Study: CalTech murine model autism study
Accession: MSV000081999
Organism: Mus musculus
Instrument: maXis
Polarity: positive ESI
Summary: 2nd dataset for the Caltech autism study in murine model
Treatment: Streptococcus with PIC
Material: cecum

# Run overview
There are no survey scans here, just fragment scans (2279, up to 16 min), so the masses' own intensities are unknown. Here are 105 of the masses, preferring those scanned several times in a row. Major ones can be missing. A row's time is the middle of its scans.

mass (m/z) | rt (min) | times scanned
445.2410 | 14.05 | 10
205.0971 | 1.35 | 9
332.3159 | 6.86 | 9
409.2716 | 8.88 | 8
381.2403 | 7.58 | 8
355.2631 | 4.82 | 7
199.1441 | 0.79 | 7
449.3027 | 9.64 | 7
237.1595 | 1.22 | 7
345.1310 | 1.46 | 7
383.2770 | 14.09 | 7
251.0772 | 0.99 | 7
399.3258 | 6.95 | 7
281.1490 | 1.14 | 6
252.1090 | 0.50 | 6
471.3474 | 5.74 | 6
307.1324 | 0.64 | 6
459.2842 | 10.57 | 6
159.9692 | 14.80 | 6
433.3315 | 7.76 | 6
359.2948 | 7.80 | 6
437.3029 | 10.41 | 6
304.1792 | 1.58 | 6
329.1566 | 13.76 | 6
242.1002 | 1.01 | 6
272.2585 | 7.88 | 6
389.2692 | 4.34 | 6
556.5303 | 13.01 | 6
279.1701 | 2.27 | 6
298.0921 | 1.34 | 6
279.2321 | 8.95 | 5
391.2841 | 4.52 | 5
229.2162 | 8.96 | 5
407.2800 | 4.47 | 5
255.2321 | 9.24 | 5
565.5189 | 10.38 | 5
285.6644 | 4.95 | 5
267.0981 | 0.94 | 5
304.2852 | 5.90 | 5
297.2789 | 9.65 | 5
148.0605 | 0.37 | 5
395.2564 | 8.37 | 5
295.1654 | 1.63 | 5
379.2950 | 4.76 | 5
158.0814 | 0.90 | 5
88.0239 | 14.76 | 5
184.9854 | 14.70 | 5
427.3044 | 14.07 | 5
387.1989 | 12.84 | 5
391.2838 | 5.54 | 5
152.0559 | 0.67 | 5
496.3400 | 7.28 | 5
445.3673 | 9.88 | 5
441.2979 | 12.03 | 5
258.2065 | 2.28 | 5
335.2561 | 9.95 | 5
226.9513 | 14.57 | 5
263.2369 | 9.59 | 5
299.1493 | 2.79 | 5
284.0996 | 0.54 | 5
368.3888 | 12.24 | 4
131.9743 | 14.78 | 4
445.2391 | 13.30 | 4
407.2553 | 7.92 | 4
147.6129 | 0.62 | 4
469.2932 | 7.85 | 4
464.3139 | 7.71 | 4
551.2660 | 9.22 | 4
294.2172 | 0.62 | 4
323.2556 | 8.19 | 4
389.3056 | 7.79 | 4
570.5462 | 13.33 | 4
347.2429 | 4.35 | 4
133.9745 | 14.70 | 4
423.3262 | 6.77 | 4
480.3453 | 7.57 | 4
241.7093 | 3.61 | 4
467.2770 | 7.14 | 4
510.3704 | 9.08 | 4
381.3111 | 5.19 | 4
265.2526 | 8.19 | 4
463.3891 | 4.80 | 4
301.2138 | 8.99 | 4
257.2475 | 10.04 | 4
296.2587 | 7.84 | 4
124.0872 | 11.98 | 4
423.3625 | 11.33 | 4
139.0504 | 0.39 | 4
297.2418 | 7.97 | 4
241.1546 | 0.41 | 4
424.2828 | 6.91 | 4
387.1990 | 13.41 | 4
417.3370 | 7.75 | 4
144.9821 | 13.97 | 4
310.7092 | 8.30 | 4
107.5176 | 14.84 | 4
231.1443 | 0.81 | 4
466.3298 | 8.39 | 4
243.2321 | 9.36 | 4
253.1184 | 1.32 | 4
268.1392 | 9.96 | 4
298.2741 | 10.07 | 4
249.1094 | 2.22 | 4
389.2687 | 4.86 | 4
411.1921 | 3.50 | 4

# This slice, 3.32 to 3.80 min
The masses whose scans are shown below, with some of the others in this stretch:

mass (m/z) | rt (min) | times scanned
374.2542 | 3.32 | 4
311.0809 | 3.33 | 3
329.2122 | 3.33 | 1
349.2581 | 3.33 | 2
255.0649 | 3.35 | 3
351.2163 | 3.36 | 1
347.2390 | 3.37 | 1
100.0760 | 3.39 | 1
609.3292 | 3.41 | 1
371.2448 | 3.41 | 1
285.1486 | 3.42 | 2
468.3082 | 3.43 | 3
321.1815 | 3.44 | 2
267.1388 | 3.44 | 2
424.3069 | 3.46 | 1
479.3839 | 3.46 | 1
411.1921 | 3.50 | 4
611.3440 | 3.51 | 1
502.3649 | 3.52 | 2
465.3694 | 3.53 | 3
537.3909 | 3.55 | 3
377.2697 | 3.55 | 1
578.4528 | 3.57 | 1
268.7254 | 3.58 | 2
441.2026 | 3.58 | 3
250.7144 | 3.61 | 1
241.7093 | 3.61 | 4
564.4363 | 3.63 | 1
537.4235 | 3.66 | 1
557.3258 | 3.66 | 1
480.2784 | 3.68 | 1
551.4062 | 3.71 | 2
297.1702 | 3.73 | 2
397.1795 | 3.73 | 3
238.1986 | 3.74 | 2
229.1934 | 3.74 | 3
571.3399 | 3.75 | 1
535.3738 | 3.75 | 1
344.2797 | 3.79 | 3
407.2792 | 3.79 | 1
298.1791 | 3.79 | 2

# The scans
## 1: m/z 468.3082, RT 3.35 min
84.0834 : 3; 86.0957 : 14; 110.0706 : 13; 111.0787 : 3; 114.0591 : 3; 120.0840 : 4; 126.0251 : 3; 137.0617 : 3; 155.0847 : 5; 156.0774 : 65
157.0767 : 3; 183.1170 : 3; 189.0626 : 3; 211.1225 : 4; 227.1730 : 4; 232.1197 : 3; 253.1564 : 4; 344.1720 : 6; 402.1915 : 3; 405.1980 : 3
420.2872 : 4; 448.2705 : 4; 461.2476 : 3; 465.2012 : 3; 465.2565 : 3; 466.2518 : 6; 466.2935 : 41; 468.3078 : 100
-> Ion formula probably C24H42N3O6+. This scan alone may not settle the call.
Peak formulas, by exact mass: 86.0957: C5H12N+; 110.0706: C5H8N3+; 155.0847: C12H11+; 156.0774: C6H10N3O2+; 157.0767: C10H9N2+; 183.1170: C14H15+; 211.1225: C14H15N2+; 232.1197: C10H18NO5+; 253.1564: C13H21N2O3+; 420.2872: C23H38N3O4+ (CH4O2 lost); 468.3078: C24H42N3O6+ precursor

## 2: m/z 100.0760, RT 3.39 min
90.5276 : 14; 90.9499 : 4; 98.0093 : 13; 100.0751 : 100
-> Ion formula probably C5H10NO+. Another ion of the same compound would help confirm this.

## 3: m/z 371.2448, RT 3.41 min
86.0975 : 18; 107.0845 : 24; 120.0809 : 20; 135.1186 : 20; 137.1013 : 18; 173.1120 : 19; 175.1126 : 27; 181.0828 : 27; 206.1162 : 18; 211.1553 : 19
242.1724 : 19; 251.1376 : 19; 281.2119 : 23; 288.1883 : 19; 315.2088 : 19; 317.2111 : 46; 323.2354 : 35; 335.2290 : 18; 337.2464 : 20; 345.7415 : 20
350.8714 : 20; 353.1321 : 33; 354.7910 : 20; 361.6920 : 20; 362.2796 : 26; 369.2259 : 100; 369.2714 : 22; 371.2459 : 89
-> Small ions: 120.0809 C8H10N+, 86.0975 C5H12N+.

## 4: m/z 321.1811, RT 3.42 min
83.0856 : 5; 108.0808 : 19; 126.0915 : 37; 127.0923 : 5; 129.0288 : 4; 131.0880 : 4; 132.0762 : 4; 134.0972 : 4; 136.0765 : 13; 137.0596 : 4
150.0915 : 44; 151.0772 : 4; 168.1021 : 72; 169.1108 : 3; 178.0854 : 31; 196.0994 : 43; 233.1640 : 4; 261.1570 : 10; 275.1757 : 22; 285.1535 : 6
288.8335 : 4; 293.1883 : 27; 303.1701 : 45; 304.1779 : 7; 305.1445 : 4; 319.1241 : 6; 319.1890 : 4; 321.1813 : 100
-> Ion C17H25N2O4+, likely [M+H]+ of C17H24N2O4; structure open.
Peak formulas, by exact mass: 83.0856: C6H11+; 108.0808: C7H10N+; 126.0915: C7H12NO+; 129.0288: C4H5N2O3+; 134.0972: C9H12N+; 136.0765: C8H10NO+; 137.0596: C8H9O2+; 150.0915: C9H12NO+; 168.1021: C9H14NO2+; 178.0854: C10H12NO2+; 233.1640: C14H21N2O+ (C3H4O3 lost); 275.1757: C16H23N2O2+ (CH2O2 lost); 293.1883: C16H25N2O3+ (CO lost); 303.1701: C17H23N2O3+ (H2O lost); 321.1813: C17H25N2O4+ precursor

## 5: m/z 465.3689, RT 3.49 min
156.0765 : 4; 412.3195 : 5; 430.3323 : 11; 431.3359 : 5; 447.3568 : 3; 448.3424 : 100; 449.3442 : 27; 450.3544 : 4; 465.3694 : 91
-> Ion formula probably C27H49N2O4+. Class: Steroids and steroid derivatives.
Peak formulas, by exact mass: 412.3195: C27H42NO2+ (2 H2O + NH3 lost); 430.3323: C27H44NO3+ (H2O + NH3 lost); 448.3424: C27H46NO4+ (NH3 lost); 465.3694: C27H49N2O4+ precursor

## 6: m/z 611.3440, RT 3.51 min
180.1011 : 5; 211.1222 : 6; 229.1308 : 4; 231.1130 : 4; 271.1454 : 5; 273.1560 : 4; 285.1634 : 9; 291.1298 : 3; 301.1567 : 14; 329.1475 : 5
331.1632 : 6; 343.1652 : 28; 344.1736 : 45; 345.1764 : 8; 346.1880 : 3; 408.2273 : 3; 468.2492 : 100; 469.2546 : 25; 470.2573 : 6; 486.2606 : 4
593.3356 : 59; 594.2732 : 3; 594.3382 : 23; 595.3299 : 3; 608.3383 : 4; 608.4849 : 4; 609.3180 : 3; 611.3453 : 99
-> Ion C33H47N4O7+, likely [M+H]+ of C33H46N4O7; structure open. Class: Tetrapyrroles and derivatives.
Possible structures for C33H46N4O7 [M+H]+ (probability): CCC1C(C=C2NC(Cc3[nH]c(CC4NC(=O)C(C(C)O)=C4C)c(C)c3CCC(=O)O)=C(CCC(=O)O)C2C)NC(=O)C1C, p=0.06; CC=C1C(O)NC(Cc2[nH]c(C=c3[nH]c(=C(O)C4NC(=O)C(C)C4CC)c(C)c3CCC(=O)O)c(CCC(=O)O)c2C)C1C, p=0.06; something else, p=0.88
Peak formulas, by exact mass: 180.1011: C10H14NO2+; 211.1222: C14H15N2+; 271.1454: C16H19N2O2+; 343.1652: C19H23N2O4+; 468.2492: C26H34N3O5+; 593.3356: C33H45N4O6+ (H2O lost); 611.3453: C33H47N4O7+ precursor

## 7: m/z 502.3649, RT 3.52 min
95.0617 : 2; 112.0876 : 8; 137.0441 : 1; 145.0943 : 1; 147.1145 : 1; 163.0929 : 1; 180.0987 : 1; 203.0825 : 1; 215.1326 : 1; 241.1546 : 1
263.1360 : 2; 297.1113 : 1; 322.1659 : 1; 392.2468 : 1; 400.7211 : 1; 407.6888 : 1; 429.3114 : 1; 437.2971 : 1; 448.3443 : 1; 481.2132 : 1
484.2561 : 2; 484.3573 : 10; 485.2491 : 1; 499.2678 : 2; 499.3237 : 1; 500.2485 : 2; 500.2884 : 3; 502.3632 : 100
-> Ion formula probably C29H48N3O4+.
Peak formulas, by exact mass: 112.0876: C5H10N3+; 180.0987: C5H14N3O4+; 203.0825: C11H11N2O2+; 241.1546: C12H21N2O3+; 429.3114: C26H41N2O3+ (C3H7NO lost); 448.3443: C27H46NO4+ (C2H2N2 lost); 484.3573: C29H46N3O3+ (H2O lost); 502.3632: C29H48N3O4+ precursor

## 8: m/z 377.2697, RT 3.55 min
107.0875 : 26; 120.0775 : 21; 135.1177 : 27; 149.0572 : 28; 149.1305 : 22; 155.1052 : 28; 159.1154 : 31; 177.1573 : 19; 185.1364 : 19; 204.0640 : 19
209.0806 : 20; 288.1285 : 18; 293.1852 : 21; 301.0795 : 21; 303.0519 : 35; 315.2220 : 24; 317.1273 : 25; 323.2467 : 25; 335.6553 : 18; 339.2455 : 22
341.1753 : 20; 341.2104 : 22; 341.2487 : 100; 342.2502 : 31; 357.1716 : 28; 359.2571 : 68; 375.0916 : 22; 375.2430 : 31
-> Ion formula probably C23H37O4+. Some main peaks are unassigned, so the spectrum may be mixed.

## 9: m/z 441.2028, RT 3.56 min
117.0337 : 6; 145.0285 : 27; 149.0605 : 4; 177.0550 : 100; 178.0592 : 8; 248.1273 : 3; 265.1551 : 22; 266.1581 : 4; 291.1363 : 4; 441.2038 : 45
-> Level 2: Diferuloyl putrescine | C24H28N2O6 | [M+H]+ | COc1cc(C=CC(=O)NCCCCNC(=O)C=Cc2ccc(O)c(OC)c2)ccc1O. (Benzenoids / Phenols).
Peak formulas, by exact mass: 117.0337: C8H5O+; 145.0285: C9H5O2+; 149.0605: C9H9O2+ (*C=Cc1ccc(O)c(OC)c1); 177.0550: C10H9O3+ feruloyl acylium; 248.1273: C14H18NO3+ (*CCCCNC(=O)C=Cc1ccc(O)c(OC)c1); 265.1551: C14H21N2O3+ (*NCCCCNC(=O)C=Cc1ccc(O)c(OC)c1); 441.2038: C24H29N2O6+ precursor

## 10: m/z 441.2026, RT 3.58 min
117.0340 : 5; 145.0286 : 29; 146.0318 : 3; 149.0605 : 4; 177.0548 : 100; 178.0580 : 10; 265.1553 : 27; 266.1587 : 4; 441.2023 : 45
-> Level 2: Diferuloyl putrescine | C24H28N2O6 | [M+H]+ | N(CCCCNC(=O)C=Cc1ccc(O)c(OC)c1)C(=O)C=Cc1ccc(O)c(OC)c1. Compound class: Phenols.
Peak formulas, by exact mass: 117.0340: C8H5O+; 145.0286: C9H5O2+; 149.0605: C9H9O2+ (*C=Cc1ccc(O)c(OC)c1); 177.0548: C10H9O3+ feruloyl acylium; 265.1553: C14H21N2O3+ (*NCCCCNC(=O)C=Cc1ccc(O)c(OC)c1); 441.2023: C24H29N2O6+ precursor

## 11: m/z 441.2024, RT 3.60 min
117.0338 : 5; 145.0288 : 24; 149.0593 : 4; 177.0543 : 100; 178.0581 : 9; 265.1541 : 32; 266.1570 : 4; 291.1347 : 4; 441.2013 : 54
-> Level 2: Diferuloyl putrescine | C24H28N2O6 | [M+H]+ | COc1cc(C=CC(=O)NCCCCNC(=O)C=Cc2ccc(O)c(OC)c2)ccc1O. Belongs to Phenols.
Peak formulas, by exact mass: 117.0338: C8H5O+; 145.0288: C9H5O2+; 149.0593: C9H9O2+ (*C=Cc1ccc(O)c(OC)c1); 177.0543: C10H9O3+ feruloyl acylium; 265.1541: C14H21N2O3+ (*NCCCCNC(=O)C=Cc1ccc(O)c(OC)c1); 291.1347: C15H19N2O4+ (*C(=O)NCCCCNC(=O)C=Cc1ccc(O)c(OC)c1); 441.2013: C24H29N2O6+ precursor

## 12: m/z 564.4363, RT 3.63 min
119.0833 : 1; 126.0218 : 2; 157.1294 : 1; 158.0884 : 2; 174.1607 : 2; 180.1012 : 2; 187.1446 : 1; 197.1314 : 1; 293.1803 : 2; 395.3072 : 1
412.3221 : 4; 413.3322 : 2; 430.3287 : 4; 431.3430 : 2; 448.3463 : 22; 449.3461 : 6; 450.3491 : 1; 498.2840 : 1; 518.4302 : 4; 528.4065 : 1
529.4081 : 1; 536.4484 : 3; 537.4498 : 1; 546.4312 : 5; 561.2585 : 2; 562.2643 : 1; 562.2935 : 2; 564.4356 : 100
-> Losses from the precursor: CH2O2 to 518.4302. Small ions: 174.1607 C8H20N3O+.

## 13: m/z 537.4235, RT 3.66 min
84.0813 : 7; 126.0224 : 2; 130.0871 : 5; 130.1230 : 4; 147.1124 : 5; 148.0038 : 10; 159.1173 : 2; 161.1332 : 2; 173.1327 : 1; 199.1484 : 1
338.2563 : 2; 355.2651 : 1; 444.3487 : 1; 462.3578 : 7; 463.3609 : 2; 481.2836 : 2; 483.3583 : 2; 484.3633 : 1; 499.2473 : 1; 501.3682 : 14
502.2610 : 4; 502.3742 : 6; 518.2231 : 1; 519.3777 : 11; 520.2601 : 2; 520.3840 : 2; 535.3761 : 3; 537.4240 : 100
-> Small ions: 173.1327 C13H17+, 161.1332 C12H17+, 159.1173 C12H15+, 147.1124 C6H15N2O2+, 130.0871 C6H12NO2+, 84.0813 C5H10N+.

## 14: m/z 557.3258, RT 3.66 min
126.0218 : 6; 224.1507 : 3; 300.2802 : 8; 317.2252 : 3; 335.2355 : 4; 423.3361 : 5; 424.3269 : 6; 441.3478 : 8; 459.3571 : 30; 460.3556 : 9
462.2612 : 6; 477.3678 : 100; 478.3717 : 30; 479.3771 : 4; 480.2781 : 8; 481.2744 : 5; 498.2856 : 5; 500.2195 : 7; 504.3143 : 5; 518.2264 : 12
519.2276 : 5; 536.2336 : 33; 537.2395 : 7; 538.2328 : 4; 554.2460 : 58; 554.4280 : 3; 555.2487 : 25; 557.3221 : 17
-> Ion formula probably C28H49N2O7S+. Some main peaks are unassigned, so the spectrum may be mixed.

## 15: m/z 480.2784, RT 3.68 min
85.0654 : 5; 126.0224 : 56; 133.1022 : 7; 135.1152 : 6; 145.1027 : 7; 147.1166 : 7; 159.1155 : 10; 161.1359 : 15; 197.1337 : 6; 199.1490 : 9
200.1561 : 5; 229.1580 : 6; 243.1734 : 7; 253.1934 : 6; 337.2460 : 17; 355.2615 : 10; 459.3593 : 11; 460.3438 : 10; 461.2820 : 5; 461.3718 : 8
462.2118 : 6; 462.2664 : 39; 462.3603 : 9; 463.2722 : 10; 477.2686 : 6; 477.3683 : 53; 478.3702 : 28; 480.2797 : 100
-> Ion formula C26H42NO5S+; adduct and structure open. Class: Steroids and steroid derivatives.
Peak formulas, by exact mass: 85.0654: C5H9O+; 126.0224: C2H8NO3S+; 133.1022: C10H13+; 147.1166: C11H15+; 161.1359: C9H21S+; 197.1337: C15H17+; 199.1490: C15H19+; 229.1580: C16H21O+; 243.1734: C17H23O+; 253.1934: C19H25+; 355.2615: C24H35O2+; 462.2664: C26H40NO4S+ (H2O lost); 480.2797: C26H42NO5S+ precursor

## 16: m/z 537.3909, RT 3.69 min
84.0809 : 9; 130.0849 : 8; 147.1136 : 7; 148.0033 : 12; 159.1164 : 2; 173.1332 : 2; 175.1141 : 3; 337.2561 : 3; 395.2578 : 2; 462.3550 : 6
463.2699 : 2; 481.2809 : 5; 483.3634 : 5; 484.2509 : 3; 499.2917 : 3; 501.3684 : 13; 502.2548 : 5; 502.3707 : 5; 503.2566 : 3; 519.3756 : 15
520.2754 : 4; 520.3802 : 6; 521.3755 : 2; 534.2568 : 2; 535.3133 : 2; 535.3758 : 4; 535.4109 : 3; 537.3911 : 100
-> Ion formula C30H53N2O6+; adduct and structure open. Class: Steroids and steroid derivatives.
Peak formulas, by exact mass: 84.0809: C5H10N+; 147.1136: C6H15N2O2+; 159.1164: C12H15+; 173.1332: C13H17+; 337.2561: C17H37O6+; 462.3550: C28H48NO4+ (C2H5NO2 lost); 501.3684: C30H49N2O4+ (2 H2O lost); 519.3756: C30H51N2O5+ (H2O lost); 537.3911: C30H53N2O6+ precursor

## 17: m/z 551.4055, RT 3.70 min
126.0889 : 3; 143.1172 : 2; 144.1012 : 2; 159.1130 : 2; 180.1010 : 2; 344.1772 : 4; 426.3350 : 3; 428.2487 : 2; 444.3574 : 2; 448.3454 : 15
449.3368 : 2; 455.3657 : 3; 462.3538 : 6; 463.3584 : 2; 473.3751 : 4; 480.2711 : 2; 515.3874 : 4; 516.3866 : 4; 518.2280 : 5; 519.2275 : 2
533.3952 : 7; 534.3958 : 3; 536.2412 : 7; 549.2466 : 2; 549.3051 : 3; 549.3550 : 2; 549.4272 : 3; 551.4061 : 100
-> Ion formula probably C31H55N2O6+.

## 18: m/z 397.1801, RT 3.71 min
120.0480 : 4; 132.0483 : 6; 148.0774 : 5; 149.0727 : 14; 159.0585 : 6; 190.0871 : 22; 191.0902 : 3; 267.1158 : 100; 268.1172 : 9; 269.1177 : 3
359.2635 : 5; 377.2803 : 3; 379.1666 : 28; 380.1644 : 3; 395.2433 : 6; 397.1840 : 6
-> Ion C19H29N2O5S+, likely [M+H]+ of C19H28N2O5S; structure open.
Possible structures for C19H28N2O5S [M+H]+ (probability): CC(C)(CO)C(O)C(=O)NCCC(=O)NCCSC(=O)Cc1ccccc1 (in silico), p=0.22; something else, p=0.78
Peak formulas, by exact mass: 132.0483: C5H10NOS+; 159.0585: C6H11N2OS+; 190.0871: C11H12NO2+; 267.1158: C13H19N2O2S+; 379.1666: C19H27N2O4S+ (H2O lost)

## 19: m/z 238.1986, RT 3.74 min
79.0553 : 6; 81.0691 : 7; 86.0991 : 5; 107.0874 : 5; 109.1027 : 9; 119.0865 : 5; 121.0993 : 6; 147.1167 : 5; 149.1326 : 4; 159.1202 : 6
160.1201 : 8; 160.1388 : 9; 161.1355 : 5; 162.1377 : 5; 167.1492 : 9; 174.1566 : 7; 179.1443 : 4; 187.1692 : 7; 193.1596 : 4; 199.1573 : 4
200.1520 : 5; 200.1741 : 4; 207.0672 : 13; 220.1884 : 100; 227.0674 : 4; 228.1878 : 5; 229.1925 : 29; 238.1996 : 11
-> Losses from the precursor: H2O to 220.1884.

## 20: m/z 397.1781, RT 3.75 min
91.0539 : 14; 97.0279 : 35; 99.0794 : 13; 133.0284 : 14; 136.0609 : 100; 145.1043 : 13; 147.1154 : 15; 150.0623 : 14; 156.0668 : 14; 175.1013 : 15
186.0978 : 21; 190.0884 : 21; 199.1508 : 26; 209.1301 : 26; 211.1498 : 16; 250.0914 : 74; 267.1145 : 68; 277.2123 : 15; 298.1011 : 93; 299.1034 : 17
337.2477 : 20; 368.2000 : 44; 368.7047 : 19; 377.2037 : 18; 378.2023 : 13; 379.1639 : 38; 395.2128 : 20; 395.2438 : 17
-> Ion C19H29N2O5S+, likely [M+H]+ of C19H28N2O5S; structure open. This scan alone may not settle the call.
Possible structures for C19H28N2O5S [M+H]+ (probability): CC(C)(CO)C(O)C(=O)NCCC(=O)NCCSC(=O)Cc1ccccc1 (in silico), p=0.19; something else, p=0.81
Peak formulas, by exact mass: 91.0539: C7H7+; 97.0279: C5H5O2+; 99.0794: C6H11O+; 133.0284: C8H5O2+; 136.0609: C4H10NO4+; 145.1043: C8H17S+; 156.0668: C7H10NO3+; 190.0884: C8H16NO2S+; 199.1508: C12H23S+; 250.0914: C13H16NO2S+

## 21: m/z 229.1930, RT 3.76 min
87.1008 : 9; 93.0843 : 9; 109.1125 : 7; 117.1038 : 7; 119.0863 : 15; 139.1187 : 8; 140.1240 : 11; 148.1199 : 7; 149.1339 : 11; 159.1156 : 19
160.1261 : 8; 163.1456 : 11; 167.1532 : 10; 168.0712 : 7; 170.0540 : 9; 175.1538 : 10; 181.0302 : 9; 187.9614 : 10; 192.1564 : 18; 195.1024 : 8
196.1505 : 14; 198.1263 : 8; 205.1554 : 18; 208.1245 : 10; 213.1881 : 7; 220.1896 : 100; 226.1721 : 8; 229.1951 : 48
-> Unassigned.

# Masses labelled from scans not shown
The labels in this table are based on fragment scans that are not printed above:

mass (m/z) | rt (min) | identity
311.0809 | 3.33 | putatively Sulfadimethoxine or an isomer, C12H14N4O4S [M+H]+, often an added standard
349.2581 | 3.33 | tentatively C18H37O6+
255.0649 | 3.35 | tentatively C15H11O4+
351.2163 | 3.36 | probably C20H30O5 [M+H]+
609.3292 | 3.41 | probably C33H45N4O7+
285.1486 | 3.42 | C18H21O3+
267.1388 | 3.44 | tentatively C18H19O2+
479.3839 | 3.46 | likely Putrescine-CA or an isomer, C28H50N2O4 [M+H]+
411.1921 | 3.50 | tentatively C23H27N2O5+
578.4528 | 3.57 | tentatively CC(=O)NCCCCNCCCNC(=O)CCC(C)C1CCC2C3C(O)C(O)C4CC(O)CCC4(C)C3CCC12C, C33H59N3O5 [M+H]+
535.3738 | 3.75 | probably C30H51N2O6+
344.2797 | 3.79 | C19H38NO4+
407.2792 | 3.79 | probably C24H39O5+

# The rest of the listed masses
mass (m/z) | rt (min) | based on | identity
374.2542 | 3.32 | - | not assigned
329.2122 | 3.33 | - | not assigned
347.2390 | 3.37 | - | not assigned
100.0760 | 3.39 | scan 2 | tentatively C5H10NO+
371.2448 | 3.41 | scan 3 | not assigned
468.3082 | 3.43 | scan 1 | tentatively C24H42N3O6+
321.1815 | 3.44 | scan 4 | probably C17H24N2O4 [M+H]+
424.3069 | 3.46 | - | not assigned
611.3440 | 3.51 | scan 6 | probably C33H46N4O7 [M+H]+
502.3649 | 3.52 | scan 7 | tentatively C29H48N3O4+
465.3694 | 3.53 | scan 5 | tentatively C27H49N2O4+
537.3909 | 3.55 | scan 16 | C30H53N2O6+
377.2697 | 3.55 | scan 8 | tentatively C23H37O4+ (the spectrum may be mixed)
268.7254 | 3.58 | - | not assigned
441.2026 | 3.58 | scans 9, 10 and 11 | putatively Diferuloyl putrescine, C24H28N2O6 [M+H]+
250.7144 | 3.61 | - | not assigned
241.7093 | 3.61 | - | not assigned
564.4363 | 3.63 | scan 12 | not assigned
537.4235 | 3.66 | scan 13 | not assigned
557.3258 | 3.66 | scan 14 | tentatively C28H49N2O7S+ (the spectrum may be mixed)
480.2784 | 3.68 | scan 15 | C26H42NO5S+
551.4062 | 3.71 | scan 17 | tentatively C31H55N2O6+
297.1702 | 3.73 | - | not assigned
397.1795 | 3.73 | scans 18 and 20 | probably C19H28N2O5S [M+H]+
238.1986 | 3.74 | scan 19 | not assigned
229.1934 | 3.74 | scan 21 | not assigned
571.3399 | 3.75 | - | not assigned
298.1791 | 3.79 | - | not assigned